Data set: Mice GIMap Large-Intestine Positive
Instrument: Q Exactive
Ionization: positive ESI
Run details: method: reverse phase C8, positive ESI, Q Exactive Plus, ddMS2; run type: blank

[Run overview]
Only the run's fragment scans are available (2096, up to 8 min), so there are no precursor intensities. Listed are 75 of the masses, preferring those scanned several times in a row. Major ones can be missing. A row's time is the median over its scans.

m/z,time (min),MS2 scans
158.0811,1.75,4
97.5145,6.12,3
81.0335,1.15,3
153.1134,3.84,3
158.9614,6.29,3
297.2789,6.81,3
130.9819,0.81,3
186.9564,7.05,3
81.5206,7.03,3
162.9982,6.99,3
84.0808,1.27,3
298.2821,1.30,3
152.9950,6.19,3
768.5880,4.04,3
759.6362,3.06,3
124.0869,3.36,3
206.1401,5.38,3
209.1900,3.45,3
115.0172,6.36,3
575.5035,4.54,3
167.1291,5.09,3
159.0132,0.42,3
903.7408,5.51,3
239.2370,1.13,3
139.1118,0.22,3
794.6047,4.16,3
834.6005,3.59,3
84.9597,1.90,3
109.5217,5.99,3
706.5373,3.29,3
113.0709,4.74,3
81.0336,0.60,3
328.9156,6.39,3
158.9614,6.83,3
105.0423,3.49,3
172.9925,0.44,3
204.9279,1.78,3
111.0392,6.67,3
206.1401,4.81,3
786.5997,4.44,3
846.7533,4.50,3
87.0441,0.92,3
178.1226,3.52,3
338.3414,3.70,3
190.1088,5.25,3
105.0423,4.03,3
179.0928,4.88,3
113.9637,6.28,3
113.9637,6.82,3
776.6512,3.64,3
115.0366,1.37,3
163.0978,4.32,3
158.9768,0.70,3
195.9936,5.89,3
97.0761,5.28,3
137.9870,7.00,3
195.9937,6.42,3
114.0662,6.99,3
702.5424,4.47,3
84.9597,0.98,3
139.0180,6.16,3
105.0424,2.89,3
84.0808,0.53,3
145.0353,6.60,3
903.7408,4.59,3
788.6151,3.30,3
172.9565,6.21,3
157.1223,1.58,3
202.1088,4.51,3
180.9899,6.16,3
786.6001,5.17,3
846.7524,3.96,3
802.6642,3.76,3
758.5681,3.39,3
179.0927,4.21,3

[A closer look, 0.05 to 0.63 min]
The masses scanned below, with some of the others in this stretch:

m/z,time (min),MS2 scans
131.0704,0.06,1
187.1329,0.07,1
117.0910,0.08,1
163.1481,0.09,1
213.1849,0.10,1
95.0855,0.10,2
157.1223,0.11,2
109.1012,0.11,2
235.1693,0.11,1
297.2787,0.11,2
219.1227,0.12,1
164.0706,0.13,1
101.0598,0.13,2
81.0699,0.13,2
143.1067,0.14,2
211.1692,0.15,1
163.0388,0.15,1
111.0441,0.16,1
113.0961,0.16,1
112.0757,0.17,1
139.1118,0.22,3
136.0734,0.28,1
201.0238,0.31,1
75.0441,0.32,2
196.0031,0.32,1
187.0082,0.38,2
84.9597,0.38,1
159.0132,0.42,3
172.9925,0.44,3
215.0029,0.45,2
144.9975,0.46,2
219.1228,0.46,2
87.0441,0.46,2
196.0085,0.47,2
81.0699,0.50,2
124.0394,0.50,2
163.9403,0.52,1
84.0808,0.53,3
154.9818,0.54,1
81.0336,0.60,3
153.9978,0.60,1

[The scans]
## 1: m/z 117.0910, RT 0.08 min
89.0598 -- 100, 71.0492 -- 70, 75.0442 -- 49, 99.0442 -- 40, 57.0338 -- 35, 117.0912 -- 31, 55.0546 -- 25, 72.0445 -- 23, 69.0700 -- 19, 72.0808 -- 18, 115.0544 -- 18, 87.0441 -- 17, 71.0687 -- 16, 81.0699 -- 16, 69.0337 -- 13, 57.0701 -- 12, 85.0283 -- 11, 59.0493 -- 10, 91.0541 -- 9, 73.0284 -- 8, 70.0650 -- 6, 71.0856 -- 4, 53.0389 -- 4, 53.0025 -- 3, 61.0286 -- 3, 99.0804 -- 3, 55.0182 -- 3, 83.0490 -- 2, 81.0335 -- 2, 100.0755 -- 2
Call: C6H13O2+; most likely C6H12O2 as [M+H]+. No structure assigned.
Candidates for C6H12O2 [M+H]+, with the chance of each:
- hexanoate, CCCCCC(=O)O, p=36%
- 2-Methylvaleric Acid, CCCC(C)C(=O)O, p=11%
- 4-Methylvaleric acid, CC(C)CCC(=O)O, p=5%
- 2-ethylbutyric acid, CCC(CC)C(=O)O, p=4%
- something else, p=44%
Peaks:
- 117.0912: precursor
- 89.0598: C4H9O2+ (loss of C2H4)
- 87.0441: C4H7O2+ (loss of C2H6)
- 81.0699: C6H9+ (loss of 2 H2O)
- 75.0442: C3H7O2+ (loss of C3H6)
- 73.0284: C3H5O2+ (loss of C3H8)
- 71.0492: C4H7O+ (loss of C2H6O)
- 69.0700: C5H9+ (loss of CH4O2)
- 69.0337: C4H5O+
- 59.0493: C3H7O+ (loss of C3H6O)
- 57.0701: C4H9+ (loss of C2H4O2)
- 57.0338: C3H5O+ (loss of C3H8O)
- 55.0546: C4H7+ (loss of C2H6O2)

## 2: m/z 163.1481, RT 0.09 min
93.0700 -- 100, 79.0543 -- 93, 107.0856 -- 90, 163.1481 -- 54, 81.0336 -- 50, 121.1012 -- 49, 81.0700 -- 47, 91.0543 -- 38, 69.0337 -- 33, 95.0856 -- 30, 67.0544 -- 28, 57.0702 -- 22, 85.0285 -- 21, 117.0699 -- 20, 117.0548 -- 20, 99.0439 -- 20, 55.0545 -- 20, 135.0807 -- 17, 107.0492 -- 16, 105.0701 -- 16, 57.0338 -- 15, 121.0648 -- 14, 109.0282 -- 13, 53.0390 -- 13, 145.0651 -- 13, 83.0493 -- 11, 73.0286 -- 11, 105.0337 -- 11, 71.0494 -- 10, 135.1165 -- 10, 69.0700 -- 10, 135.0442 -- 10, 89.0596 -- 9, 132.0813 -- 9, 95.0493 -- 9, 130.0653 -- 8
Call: The ion is C12H19+.
Peaks:
- 163.1481: precursor
- 135.1165: C10H15+ (loss of C2H4)
- 121.1012: C9H13+ (loss of C3H6)
- 107.0856: C8H11+ (loss of C4H8)
- 105.0701: C8H9+ (loss of C4H10)
- 95.0856: C7H11+ (loss of C5H8)
- 93.0700: C7H9+ (loss of C5H10)
- 91.0543: C7H7+ (loss of C5H12)
- 81.0700: C6H9+ (loss of C6H10)
- 79.0543: C6H7+ (loss of C6H12)
- 69.0700: C5H9+ (loss of C7H10)
- 67.0544: C5H7+ (loss of C7H12)
- 57.0702: C4H9+
- 55.0545: C4H7+
- 53.0390: C4H5+

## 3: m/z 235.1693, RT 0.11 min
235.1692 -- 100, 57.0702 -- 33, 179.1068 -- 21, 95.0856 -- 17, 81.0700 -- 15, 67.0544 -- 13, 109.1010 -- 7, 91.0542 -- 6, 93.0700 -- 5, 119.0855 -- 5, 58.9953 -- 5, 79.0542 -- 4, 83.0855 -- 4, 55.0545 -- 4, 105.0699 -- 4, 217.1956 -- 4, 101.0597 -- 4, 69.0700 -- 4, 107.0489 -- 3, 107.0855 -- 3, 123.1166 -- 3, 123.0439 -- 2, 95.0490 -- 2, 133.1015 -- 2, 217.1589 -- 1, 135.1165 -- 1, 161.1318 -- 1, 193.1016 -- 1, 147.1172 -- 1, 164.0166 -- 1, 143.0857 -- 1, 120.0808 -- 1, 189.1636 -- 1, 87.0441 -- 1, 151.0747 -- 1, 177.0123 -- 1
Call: The ion is C15H23O2+.
Peaks:
- 235.1692: precursor
- 217.1589: C15H21O+ (loss of H2O)
- 179.1068: C11H15O2+ (loss of C4H8)
- 161.1318: C12H17+ (loss of C3H6O2)
- 147.1172: C11H15+ (loss of C4H8O2)
- 135.1165: C10H15+
- 133.1015: C10H13+
- 123.1166: C9H15+
- 123.0439: C7H7O2+
- 119.0855: C9H11+
- 109.1010: C8H13+
- 107.0855: C8H11+
- 107.0489: C7H7O+
- 105.0699: C8H9+
- 101.0597: C5H9O2+
- 95.0856: C7H11+
- 95.0490: C6H7O+
- 93.0700: C7H9+
- 91.0542: C7H7+
- 83.0855: C6H11+
- 81.0700: C6H9+
- 79.0542: C6H7+
- 69.0700: C5H9+
- 67.0544: C5H7+
- 57.0702: C4H9+
- 55.0545: C4H7+

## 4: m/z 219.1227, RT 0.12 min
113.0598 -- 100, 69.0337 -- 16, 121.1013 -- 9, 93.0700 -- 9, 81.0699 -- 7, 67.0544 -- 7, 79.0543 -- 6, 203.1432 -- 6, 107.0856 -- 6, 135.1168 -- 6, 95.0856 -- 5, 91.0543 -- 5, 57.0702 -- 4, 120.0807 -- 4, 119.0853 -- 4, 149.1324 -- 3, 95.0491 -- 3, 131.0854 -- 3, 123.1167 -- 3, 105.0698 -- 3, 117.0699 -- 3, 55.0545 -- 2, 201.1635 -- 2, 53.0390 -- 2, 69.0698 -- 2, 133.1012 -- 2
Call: C10H19O5+; most likely C10H18O5 as [M+H]+. No structure assigned.
Peaks:
- 121.1013: C9H13+
- 113.0598: C6H9O2+
- 107.0856: C8H11+
- 95.0856: C7H11+
- 93.0700: C7H9+
- 91.0543: C7H7+
- 81.0699: C6H9+
- 79.0543: C6H7+
- 69.0337: C4H5O+
- 67.0544: C5H7+
- 57.0702: C4H9+

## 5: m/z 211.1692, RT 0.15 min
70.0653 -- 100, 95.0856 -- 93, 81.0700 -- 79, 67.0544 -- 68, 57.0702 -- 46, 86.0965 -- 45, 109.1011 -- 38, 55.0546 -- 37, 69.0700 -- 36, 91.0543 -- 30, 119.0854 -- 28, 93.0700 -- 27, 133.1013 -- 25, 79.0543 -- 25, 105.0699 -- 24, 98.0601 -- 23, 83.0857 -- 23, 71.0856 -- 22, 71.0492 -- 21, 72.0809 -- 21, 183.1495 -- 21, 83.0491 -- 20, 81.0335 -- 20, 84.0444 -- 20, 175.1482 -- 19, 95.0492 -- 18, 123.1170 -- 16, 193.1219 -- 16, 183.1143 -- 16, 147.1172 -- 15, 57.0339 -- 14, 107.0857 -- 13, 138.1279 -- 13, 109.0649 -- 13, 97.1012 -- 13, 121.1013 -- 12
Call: Mass differences fit 2 H2O to 175.1482. Low-mass fragments fit 138.1279 C9H16N+, 123.1170 C9H15+, 121.1013 C9H13+, 109.1011 C8H13+, 109.0649 C7H9O+, 107.0857 C8H11+, 97.1012 C7H13+, 95.0856 C7H11+, 95.0492 C6H7O+, 93.0700 C7H9+, 83.0857 C6H11+, 83.0491 C5H7O+, 81.0700 C6H9+, 81.0335 C5H5O+, 79.0543 C6H7+, 71.0856 C5H11+, 71.0492 C4H7O+, 69.0700 C5H9+, 67.0544 C5H7+, 57.0702 C4H9+, 57.0339 C3H5O+, 55.0546 C4H7+. No confident formula. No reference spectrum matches.

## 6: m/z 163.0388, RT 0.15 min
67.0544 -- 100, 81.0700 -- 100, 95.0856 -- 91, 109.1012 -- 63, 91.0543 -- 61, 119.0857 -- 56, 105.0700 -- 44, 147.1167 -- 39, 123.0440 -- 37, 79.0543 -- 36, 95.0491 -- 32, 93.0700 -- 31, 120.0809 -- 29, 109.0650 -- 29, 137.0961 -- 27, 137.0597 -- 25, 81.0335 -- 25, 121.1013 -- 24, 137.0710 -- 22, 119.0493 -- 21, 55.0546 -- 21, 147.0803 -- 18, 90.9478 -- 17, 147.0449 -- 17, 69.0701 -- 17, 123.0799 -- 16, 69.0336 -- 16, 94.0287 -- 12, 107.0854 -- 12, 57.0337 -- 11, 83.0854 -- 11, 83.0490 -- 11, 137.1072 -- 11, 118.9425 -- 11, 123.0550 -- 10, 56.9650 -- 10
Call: Mass differences fit CO2 to 119.0493. Low-mass fragments fit 123.0440 C7H7O2+, 94.0287 C5H4NO+, 91.0543 C7H7+, 83.0490 C5H7O+, 81.0335 C5H5O+, 69.0336 C4H5O+, 57.0337 C3H5O+, 55.0546 C4H7+. No confident formula. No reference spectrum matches.

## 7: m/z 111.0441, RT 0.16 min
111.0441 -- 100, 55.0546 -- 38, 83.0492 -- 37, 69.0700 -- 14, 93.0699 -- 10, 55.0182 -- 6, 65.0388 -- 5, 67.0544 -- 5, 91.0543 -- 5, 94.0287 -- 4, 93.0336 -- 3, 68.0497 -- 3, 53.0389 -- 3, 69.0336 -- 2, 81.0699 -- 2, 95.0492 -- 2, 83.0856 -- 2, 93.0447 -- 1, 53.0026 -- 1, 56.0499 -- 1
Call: The ion is C6H7O2+.
Peaks:
- 111.0441: precursor
- 93.0336: C6H5O+ (loss of H2O)
- 83.0492: C5H7O+ (loss of CO)
- 69.0336: C4H5O+ (loss of C2H2O)
- 67.0544: C5H7+ (loss of CO2)
- 65.0388: C5H5+ (loss of CH2O2)
- 55.0546: C4H7+ (loss of C2O2)
- 55.0182: C3H3O+ (loss of C3H4O)
- 53.0389: C4H5+ (loss of C2H2O2)

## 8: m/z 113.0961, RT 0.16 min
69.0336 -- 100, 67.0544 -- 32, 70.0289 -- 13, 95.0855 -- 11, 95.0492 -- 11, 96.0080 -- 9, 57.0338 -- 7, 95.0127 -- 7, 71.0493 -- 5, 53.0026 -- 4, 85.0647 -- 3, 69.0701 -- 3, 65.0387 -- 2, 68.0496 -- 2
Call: C7H13O+; most likely C7H12O as [M+H]+. No structure assigned.
Candidates for C7H12O [M+H]+, with the chance of each:
- 4-Heptenal, CCC=CCCC=O, p=13%
- 2-methylcyclohexanone, CC1CCCCC1=O, p=7%
- 1-Hepten-3-one, C=CC(=O)CCCC, p=5%
- 1,6-Heptadien-4-ol, C=CCC(O)CC=C, p=3%
- something else, p=72%
Peaks:
- 95.0855: C7H11+ (loss of H2O)
- 71.0493: C4H7O+ (loss of C3H6)
- 69.0336: C4H5O+ (loss of C3H8)
- 67.0544: C5H7+ (loss of C2H6O)
- 57.0338: C3H5O+ (loss of C4H8)

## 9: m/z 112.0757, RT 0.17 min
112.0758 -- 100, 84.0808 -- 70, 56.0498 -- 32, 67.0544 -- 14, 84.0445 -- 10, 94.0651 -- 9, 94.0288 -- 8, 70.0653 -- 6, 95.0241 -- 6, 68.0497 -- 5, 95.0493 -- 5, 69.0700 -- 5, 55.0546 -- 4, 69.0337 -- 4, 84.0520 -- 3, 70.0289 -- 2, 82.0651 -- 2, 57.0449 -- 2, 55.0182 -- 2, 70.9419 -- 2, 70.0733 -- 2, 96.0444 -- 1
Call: C6H10NO+; most likely C6H9NO as [M+H]+. No structure assigned.
Candidates for C6H9NO [M+H]+, with the chance of each:
- 2,3,4,5-tetrahydropyridine-6-carbaldehyde, O=CC1=NCCCC1, p=32%
- 1,2,3,4-tetrahydropyridine-5-carbaldehyde, O=CC1=CNCCC1, p=8%
- something else, p=60%
Peaks:
- 112.0758: precursor
- 95.0493: C6H7O+ (loss of NH3)
- 94.0651: C6H8N+ (loss of H2O)
- 84.0808: C5H10N+ (loss of CO)
- 84.0445: C4H6NO+ (loss of C2H4)
- 70.0653: C4H8N+ (loss of C2H2O)
- 69.0700: C5H9+ (loss of HNCO)
- 69.0337: C4H5O+ (loss of C2H5N)
- 68.0497: C4H6N+ (loss of C2H4O)
- 67.0544: C5H7+ (loss of CH3NO)
- 56.0498: C3H6N+ (loss of C3H4O)
- 55.0546: C4H7+ (loss of C2H3NO)

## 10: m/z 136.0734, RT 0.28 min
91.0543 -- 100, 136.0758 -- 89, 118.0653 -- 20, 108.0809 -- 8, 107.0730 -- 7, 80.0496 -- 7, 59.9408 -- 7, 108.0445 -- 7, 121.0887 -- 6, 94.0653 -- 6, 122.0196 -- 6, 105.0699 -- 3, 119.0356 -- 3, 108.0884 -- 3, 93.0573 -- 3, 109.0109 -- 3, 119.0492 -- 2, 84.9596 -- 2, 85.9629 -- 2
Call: Low-mass fragments fit 94.0653 C6H8N+, 80.0496 C5H6N+. No confident formula. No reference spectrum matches.

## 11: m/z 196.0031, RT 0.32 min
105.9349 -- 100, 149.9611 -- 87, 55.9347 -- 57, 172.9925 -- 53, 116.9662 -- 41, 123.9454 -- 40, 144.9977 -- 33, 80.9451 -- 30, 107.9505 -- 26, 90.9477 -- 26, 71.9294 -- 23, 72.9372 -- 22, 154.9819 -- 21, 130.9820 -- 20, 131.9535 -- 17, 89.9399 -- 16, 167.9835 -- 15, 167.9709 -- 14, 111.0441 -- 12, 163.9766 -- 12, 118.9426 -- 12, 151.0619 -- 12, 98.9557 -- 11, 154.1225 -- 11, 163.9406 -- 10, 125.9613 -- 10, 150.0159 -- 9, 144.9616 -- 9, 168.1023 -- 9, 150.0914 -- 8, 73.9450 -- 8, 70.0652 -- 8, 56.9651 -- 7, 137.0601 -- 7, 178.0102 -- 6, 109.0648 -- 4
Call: Reads as inorganic or metal-containing ion.

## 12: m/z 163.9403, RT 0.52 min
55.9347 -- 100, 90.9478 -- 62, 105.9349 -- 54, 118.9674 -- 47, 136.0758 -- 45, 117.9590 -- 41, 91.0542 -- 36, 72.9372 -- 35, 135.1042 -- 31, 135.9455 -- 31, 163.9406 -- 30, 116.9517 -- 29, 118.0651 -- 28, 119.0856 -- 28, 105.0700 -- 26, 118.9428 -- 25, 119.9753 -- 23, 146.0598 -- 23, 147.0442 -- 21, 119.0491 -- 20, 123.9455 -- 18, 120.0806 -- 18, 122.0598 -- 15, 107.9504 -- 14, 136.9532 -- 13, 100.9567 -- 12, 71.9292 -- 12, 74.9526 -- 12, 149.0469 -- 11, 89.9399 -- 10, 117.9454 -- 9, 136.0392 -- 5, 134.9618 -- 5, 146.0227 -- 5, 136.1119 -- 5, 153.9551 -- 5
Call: Reads as inorganic or metal-containing ion.

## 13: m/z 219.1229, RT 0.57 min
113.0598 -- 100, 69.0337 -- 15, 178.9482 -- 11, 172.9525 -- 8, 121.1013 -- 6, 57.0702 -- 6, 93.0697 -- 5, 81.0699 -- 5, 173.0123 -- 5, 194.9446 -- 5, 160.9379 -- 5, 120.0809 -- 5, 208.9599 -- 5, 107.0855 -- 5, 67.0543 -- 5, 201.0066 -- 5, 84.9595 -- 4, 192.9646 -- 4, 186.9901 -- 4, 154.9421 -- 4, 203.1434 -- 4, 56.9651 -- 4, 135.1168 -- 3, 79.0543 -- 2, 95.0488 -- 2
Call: C10H19O5+; most likely C10H18O5 as [M+H]+. No structure assigned.
Peaks:
- 121.1013: C9H13+
- 113.0598: C6H9O2+
- 107.0855: C8H11+
- 93.0697: C7H9+
- 81.0699: C6H9+
- 69.0337: C4H5O+
- 67.0543: C5H7+
- 57.0702: C4H9+

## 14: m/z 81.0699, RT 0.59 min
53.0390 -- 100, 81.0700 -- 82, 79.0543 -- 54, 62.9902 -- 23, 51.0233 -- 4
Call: The ion is C6H9+.
Peaks:
- 81.0700: precursor
- 53.0390: C4H5+ (loss of C2H4)
- 51.0233: C4H3+ (loss of C2H6)

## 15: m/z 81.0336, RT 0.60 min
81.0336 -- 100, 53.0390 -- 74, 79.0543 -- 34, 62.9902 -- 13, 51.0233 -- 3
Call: The ion is C5H5O+.
Peaks:
- 81.0336: precursor
- 53.0390: C4H5+ (loss of CO)
- 51.0233: C4H3+ (loss of CH2O)

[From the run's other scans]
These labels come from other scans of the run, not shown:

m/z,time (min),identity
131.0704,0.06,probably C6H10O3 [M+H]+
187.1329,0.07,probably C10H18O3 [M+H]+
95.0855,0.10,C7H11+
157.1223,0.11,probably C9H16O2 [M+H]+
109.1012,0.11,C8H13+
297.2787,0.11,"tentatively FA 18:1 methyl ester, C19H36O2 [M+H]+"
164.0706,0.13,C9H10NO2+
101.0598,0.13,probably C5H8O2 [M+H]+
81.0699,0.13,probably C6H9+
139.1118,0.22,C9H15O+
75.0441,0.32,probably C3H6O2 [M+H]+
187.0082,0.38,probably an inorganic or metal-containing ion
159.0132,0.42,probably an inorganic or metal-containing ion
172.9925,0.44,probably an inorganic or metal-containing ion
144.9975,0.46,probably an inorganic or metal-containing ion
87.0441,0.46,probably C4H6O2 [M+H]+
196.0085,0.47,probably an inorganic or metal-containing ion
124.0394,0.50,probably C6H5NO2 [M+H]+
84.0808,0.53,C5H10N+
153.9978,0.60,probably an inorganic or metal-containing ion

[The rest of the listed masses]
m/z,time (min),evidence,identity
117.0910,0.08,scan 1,probably C6H12O2 [M+H]+
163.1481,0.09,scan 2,C12H19+
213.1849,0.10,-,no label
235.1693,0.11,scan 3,C15H23O2+
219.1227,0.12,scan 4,probably C10H18O5 [M+H]+
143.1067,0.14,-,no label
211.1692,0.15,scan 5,no label
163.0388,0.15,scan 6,no label
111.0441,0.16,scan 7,C6H7O2+
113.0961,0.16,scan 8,probably C7H12O [M+H]+
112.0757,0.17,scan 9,probably C6H9NO [M+H]+
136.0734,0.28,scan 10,no label
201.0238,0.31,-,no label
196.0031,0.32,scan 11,probably an inorganic or metal-containing ion
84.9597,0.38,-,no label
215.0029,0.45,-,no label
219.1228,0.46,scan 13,probably C10H18O5 [M+H]+
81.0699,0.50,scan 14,C6H9+
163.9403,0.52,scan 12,probably an inorganic or metal-containing ion
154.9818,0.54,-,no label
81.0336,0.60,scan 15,C5H5O+